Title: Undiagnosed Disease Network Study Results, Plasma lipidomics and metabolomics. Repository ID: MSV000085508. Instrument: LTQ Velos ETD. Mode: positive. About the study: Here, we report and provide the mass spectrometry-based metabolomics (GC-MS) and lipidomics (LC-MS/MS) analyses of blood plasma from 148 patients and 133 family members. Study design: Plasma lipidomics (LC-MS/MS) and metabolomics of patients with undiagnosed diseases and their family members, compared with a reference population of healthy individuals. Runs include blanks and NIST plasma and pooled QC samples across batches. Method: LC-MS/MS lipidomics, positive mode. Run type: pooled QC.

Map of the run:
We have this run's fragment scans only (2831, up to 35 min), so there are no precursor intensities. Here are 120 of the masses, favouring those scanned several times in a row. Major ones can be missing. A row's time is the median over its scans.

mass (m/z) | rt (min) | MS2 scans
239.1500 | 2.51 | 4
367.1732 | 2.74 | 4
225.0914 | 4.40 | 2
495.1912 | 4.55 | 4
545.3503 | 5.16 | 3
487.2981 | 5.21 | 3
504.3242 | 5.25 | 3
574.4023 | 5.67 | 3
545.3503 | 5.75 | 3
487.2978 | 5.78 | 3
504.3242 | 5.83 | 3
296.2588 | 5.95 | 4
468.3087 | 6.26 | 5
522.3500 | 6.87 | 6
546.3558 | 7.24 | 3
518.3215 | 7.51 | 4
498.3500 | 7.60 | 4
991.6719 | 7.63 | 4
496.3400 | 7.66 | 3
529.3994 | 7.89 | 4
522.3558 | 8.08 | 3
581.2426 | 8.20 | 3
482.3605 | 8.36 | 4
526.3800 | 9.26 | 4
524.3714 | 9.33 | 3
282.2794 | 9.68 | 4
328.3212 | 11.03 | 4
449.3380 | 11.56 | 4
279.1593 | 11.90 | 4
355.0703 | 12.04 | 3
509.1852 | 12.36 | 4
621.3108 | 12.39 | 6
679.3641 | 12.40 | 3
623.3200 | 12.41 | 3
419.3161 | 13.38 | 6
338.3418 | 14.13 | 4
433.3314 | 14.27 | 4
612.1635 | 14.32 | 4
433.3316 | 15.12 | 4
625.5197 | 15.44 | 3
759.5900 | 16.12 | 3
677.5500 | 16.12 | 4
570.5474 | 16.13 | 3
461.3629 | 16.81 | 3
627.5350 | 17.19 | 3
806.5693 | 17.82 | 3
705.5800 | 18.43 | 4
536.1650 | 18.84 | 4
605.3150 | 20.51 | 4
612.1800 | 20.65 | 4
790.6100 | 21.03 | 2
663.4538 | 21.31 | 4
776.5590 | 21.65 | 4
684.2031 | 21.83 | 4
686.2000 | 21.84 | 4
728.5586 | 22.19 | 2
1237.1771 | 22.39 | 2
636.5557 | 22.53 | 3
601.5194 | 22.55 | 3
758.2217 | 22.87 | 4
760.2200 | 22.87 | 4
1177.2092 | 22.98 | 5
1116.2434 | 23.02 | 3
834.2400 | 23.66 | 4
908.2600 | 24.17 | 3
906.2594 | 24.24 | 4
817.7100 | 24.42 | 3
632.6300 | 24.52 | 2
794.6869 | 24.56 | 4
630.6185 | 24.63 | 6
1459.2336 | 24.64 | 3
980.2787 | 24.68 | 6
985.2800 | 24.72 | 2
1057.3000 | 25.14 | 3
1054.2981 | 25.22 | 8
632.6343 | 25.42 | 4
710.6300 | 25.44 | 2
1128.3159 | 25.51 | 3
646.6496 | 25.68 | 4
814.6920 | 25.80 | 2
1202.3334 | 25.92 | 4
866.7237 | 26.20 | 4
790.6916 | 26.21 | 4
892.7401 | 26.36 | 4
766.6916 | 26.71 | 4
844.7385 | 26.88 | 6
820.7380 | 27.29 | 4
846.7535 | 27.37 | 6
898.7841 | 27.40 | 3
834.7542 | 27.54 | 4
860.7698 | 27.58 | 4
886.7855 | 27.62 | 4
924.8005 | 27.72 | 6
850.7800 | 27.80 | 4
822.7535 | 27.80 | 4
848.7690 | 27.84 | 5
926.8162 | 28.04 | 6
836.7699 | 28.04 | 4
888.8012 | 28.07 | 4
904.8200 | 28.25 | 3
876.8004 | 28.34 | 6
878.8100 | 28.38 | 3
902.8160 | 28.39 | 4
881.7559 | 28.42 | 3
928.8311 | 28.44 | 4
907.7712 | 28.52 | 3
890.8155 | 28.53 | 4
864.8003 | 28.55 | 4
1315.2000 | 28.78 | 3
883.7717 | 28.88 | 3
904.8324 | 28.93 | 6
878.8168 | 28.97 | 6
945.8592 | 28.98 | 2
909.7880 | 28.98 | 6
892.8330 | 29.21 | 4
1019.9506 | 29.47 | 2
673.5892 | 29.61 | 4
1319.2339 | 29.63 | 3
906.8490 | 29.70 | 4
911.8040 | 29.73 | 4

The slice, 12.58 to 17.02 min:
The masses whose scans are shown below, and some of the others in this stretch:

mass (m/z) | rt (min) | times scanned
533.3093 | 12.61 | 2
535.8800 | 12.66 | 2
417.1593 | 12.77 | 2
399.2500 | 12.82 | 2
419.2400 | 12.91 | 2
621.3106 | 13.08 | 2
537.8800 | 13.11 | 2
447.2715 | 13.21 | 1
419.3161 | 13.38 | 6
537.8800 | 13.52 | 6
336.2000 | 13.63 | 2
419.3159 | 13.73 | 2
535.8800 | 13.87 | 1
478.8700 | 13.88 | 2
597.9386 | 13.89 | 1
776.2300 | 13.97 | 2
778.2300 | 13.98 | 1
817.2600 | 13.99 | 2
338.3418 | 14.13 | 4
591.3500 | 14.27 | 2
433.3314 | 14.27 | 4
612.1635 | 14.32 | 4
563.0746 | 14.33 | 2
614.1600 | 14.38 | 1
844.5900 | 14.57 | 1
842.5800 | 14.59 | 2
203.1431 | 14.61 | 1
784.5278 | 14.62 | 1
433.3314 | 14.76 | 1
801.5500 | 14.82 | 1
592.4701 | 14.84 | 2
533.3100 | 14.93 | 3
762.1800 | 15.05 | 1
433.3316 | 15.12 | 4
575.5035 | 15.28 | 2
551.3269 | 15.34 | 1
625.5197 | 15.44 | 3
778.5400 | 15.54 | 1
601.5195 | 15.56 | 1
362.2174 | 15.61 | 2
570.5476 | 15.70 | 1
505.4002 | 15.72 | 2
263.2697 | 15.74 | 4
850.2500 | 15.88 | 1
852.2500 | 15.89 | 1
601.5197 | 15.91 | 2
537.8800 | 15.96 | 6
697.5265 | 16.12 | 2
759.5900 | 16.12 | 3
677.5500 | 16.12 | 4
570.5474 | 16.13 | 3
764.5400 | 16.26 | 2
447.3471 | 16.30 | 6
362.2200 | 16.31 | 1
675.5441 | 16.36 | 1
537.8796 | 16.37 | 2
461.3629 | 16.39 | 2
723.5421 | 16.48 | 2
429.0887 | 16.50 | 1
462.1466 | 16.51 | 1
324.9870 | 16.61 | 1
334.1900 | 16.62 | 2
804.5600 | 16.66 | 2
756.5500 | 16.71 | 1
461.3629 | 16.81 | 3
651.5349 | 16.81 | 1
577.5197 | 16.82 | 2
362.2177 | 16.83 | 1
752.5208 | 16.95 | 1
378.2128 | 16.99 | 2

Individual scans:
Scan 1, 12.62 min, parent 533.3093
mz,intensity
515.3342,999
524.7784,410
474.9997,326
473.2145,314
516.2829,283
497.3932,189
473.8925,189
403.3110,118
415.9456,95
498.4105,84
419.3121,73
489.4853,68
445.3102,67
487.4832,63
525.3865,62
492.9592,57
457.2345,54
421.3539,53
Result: Tentative composition C30H45O8+. This scan alone may not settle the call.

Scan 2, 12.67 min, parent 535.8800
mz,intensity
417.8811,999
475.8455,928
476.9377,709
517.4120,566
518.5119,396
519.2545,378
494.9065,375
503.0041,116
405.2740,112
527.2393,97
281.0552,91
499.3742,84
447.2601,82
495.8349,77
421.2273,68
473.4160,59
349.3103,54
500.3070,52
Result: Likely inorganic or metal-containing ion. This scan alone may not settle the call.

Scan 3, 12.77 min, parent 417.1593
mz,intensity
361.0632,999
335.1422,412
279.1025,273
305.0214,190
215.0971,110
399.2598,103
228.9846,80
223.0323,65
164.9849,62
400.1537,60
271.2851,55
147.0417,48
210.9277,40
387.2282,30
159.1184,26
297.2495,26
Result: Tentative composition C19H31O6P2+. This scan alone may not settle the call.

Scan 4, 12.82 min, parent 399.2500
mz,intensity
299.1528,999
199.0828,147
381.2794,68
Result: Composition C18H40O7P+; not identified further. This scan alone may not settle the call. Much of the strong signal is not assigned to this ion.

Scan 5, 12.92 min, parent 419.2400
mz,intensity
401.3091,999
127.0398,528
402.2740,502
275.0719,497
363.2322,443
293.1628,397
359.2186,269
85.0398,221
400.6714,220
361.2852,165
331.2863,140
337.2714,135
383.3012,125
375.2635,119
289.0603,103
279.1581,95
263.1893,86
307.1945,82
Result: Tentative composition C22H36NaO6+.

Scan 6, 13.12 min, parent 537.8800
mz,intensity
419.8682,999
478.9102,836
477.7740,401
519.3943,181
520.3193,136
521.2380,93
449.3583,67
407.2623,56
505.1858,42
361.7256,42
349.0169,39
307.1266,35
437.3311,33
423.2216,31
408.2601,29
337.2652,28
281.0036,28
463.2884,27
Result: Likely inorganic or metal-containing ion. This scan alone may not settle the call.

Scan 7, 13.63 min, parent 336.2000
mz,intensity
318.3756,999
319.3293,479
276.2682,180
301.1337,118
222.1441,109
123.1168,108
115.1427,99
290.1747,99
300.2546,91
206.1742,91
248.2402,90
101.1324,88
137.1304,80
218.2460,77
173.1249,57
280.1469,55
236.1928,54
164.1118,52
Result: By mass alone: 123.1168 C9H15+, 101.1324 C7H17+. Formula: undetermined. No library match.

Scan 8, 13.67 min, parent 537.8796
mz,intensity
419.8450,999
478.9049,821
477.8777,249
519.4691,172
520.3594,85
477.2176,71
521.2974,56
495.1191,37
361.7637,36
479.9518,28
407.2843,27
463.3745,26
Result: Likely inorganic or metal-containing ion. This scan alone may not settle the call.

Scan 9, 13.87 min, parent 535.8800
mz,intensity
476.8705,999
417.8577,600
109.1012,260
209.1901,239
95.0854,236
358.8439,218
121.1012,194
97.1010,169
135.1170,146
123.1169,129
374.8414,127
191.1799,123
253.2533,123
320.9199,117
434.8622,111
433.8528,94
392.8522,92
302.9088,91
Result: Likely inorganic or metal-containing ion.

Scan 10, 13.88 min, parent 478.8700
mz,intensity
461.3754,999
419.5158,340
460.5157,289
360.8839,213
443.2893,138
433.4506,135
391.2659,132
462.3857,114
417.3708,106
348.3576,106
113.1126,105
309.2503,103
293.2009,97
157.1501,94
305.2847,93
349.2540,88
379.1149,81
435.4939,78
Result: Likely inorganic or metal-containing ion. This scan alone may not settle the call.

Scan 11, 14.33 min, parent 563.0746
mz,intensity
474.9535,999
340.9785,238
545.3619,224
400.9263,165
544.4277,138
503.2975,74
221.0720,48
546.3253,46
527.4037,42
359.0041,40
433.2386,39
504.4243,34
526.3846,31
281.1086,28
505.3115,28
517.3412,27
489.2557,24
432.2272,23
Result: Likely siloxane background ion. This scan alone may not settle the call.

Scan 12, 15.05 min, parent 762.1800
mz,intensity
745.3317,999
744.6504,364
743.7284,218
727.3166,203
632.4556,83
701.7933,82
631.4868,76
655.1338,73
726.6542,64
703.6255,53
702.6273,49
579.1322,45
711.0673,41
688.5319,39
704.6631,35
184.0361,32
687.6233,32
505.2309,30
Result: Likely siloxane background ion. This scan alone may not settle the call.

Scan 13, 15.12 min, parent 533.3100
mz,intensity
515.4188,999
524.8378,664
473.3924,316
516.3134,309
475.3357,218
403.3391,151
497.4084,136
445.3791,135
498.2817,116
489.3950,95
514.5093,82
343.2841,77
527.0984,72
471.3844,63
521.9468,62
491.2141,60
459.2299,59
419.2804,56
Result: Tentative composition C28H46NaO8+. This scan alone may not settle the call.

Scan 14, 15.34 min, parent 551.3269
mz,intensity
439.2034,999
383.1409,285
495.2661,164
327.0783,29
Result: [M+H]+ of C34H47O4P; best candidate, uncertain: bis(2,4-ditert-butylphenyl) phenyl phosphate, CC(C)(C)c1ccc(OP(=O)(Oc2ccccc2)Oc2ccc(C(C)(C)C)cc2C(C)(C)C)c(C(C)(C)C)c1. Class: Organic phosphoric acids and derivatives.
Peaks:
  495.2661 C30H40O4P+ (C4H8 lost)
  439.2034 C26H32O4P+
  383.1409 C22H24O4P+
Possible structures for C34H47O4P [M+H]+ (probability):
  bis(2,4-ditert-butylphenyl) phenyl phosphate, CC(C)(C)c1ccc(OP(=O)(Oc2ccccc2)Oc2ccc(C(C)(C)C)cc2C(C)(C)C)c(C(C)(C)C)c1, p=0.55
  none of these, p=0.45

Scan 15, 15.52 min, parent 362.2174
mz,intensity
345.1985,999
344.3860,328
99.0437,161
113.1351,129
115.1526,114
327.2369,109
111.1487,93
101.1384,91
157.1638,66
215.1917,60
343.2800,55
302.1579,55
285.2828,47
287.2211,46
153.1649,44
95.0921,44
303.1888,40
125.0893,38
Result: Composition C17H32NO7+; not identified further. This scan alone may not settle the call.

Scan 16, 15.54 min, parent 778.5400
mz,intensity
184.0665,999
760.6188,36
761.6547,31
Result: Tentative composition C44H77NO8P+. This scan alone may not settle the call.

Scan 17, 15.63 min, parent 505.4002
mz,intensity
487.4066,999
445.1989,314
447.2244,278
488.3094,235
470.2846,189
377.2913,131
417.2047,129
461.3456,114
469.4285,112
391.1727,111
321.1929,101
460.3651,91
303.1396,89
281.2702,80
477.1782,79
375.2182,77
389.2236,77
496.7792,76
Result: Tentative composition C30H53N2O4+. This scan alone may not settle the call.

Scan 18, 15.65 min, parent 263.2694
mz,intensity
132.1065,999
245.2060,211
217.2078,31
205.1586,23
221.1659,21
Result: Tentative composition C14H35N2O2+. This scan alone may not settle the call. Much of the strong signal is not assigned to this ion.

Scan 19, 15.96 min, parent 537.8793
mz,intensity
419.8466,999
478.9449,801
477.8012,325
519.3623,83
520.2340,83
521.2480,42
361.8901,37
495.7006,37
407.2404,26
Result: Likely inorganic or metal-containing ion.

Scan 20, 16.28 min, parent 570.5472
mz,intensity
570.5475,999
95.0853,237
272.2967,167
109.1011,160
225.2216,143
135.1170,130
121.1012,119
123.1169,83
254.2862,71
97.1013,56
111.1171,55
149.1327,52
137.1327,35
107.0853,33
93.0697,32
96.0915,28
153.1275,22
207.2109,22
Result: By mass alone: 153.1275 C10H17O+, 149.1327 C11H17+, 137.1327 C10H17+, 135.1170 C10H15+, 123.1169 C9H15+, 121.1012 C9H13+, 111.1171 C8H15+, 109.1011 C8H13+, 107.0853 C8H11+, 97.1013 C7H13+, 95.0853 C7H11+, 93.0697 C7H9+. Formula: undetermined. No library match.

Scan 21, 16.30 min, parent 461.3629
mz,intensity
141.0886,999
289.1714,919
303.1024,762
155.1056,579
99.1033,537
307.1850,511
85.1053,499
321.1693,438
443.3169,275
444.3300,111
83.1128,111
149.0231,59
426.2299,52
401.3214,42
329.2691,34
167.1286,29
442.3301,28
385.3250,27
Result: Composition C29H49O4+; not identified further. This scan alone may not settle the call. Much of the strong signal is not assigned to this ion.

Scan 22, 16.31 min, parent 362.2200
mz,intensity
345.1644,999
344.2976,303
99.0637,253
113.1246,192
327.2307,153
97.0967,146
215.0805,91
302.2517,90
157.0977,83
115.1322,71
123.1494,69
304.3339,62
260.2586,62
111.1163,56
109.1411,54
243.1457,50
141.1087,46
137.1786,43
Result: By mass alone: 157.0977 C7H13N2O2+, 111.1163 C8H15+. Formula: undetermined. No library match.

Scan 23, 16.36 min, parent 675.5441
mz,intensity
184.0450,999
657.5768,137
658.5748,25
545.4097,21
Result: Tentative composition C37H76N2O6P+. This scan alone may not settle the call.

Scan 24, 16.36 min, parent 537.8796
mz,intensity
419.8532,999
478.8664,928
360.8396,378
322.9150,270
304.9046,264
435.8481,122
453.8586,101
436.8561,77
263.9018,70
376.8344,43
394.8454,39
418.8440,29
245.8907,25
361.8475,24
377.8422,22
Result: Likely inorganic or metal-containing ion.

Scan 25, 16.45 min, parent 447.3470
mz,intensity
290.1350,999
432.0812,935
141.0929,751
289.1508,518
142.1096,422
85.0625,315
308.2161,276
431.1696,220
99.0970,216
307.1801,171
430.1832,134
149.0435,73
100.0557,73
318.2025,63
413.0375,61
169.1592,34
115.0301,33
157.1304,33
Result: Tentative composition C28H47O4+. Much of the strong signal is not assigned to this ion.

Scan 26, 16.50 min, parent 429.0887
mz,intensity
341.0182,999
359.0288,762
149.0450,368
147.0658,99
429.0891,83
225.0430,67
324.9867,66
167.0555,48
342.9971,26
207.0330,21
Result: Likely siloxane background ion.

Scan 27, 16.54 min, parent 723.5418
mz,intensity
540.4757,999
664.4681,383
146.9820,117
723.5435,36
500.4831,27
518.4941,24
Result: Tentatively the lipid SM 34:2;O2 (C39H77N2O6P, [M+Na]+).
Peaks:
  723.5435 C39H77N2NaO6P+ (precursor)
  664.4681 C36H68NNaO6P+ (C3H9N lost)
  146.9820 C2H5NaO4P+

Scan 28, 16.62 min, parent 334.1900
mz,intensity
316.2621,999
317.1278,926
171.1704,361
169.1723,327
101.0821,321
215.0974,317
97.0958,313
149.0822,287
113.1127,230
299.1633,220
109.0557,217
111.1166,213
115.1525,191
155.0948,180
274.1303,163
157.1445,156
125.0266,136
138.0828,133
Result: By mass alone: 157.1445 C7H17N4+, 111.1166 C8H15+, 101.0821 C3H9N4+. Formula: undetermined. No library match.

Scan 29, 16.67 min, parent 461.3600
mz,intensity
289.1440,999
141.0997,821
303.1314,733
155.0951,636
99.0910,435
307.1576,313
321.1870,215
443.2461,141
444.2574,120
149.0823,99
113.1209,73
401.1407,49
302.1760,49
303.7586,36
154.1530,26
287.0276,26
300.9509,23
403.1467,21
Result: By mass alone: 149.0823 C7H9N4+, 99.0910 C5H11N2+. Formula: undetermined. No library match.

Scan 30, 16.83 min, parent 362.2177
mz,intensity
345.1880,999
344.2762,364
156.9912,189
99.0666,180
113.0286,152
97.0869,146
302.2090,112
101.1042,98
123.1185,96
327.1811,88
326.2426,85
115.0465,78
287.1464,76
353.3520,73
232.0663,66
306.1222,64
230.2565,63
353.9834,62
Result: Composition C17H32NO7+; not identified further. This scan alone may not settle the call.

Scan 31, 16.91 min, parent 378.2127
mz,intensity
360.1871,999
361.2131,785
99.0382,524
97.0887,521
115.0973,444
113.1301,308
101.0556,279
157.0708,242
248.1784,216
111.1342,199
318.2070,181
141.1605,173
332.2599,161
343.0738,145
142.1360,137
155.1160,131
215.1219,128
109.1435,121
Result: By mass alone: 115.0973 C4H11N4+. Formula: undetermined. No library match.

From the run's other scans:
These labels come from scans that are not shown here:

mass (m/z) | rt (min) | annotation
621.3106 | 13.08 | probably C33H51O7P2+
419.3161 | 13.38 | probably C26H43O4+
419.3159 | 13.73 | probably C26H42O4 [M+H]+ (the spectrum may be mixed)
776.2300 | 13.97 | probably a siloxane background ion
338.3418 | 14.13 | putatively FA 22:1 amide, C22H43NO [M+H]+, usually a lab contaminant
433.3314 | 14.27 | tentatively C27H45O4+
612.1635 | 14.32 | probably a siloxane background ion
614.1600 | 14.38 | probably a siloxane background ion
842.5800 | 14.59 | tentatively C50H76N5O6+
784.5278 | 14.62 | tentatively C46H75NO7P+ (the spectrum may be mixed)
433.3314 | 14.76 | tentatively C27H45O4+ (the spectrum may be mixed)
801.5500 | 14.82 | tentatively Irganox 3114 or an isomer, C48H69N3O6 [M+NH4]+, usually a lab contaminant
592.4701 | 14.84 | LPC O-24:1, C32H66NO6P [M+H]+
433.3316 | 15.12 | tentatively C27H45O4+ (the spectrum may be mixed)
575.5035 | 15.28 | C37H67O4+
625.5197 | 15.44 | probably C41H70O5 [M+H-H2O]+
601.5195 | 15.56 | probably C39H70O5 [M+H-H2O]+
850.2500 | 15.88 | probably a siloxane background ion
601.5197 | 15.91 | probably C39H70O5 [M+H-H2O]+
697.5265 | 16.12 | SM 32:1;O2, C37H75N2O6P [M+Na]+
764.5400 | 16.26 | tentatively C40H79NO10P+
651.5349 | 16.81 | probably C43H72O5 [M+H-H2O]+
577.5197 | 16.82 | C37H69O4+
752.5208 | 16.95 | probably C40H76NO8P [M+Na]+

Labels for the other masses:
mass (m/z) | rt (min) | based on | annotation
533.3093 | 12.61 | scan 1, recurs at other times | tentatively C30H45O8+ (perhaps background, or a peak's tail)
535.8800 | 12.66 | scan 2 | probably an inorganic or metal-containing ion
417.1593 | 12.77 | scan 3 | tentatively C19H31O6P2+
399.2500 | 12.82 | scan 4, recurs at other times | probably C18H40O7P+ (the spectrum may be mixed) (perhaps background, or a peak's tail)
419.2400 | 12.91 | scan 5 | tentatively C22H36NaO6+
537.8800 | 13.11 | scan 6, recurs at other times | probably an inorganic or metal-containing ion (perhaps background, or a peak's tail)
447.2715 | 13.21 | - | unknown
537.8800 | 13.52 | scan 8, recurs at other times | probably an inorganic or metal-containing ion (perhaps background, or a peak's tail)
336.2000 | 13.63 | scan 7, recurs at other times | unknown (perhaps background, or a peak's tail)
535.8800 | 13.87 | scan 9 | probably an inorganic or metal-containing ion
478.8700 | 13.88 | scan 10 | probably an inorganic or metal-containing ion
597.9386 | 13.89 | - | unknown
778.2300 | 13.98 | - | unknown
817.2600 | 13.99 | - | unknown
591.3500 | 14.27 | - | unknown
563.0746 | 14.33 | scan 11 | probably a siloxane background ion
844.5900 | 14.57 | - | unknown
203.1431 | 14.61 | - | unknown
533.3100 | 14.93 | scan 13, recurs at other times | tentatively C28H46NaO8+ (perhaps background, or a peak's tail)
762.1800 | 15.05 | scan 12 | probably a siloxane background ion
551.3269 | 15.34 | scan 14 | tentatively bis(2,4-ditert-butylphenyl) phenyl phosphate, C34H47O4P [M+H]+, usually a lab contaminant
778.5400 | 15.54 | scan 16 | tentatively C44H77NO8P+
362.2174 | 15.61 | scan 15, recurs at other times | probably C17H32NO7+ (perhaps background, or a peak's tail)
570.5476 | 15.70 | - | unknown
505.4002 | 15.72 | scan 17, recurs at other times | tentatively C30H53N2O4+ (perhaps background, or a peak's tail)
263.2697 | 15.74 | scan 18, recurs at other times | tentatively C14H35N2O2+ (the spectrum may be mixed) (perhaps background, or a peak's tail)
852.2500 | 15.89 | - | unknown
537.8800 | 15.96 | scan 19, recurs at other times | probably an inorganic or metal-containing ion (perhaps background, or a peak's tail)
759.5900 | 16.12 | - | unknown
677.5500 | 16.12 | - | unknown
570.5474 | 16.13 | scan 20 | unknown
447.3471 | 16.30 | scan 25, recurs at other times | tentatively C28H47O4+ (the spectrum may be mixed) (perhaps background, or a peak's tail)
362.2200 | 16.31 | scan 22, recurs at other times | unknown (perhaps background, or a peak's tail)
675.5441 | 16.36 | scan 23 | tentatively C37H76N2O6P+
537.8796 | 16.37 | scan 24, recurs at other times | probably an inorganic or metal-containing ion (perhaps background, or a peak's tail)
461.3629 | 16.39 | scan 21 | probably C29H49O4+ (the spectrum may be mixed)
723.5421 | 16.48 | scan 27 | tentatively SM 34:2;O2, C39H77N2O6P [M+Na]+
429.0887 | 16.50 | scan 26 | probably a siloxane background ion
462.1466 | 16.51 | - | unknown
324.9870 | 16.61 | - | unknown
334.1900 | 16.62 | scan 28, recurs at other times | unknown (perhaps background, or a peak's tail)
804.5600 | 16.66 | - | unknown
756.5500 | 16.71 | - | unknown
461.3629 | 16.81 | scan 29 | unknown
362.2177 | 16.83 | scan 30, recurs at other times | probably C17H32NO7+ (perhaps background, or a peak's tail)
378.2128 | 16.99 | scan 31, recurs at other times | unknown (perhaps background, or a peak's tail)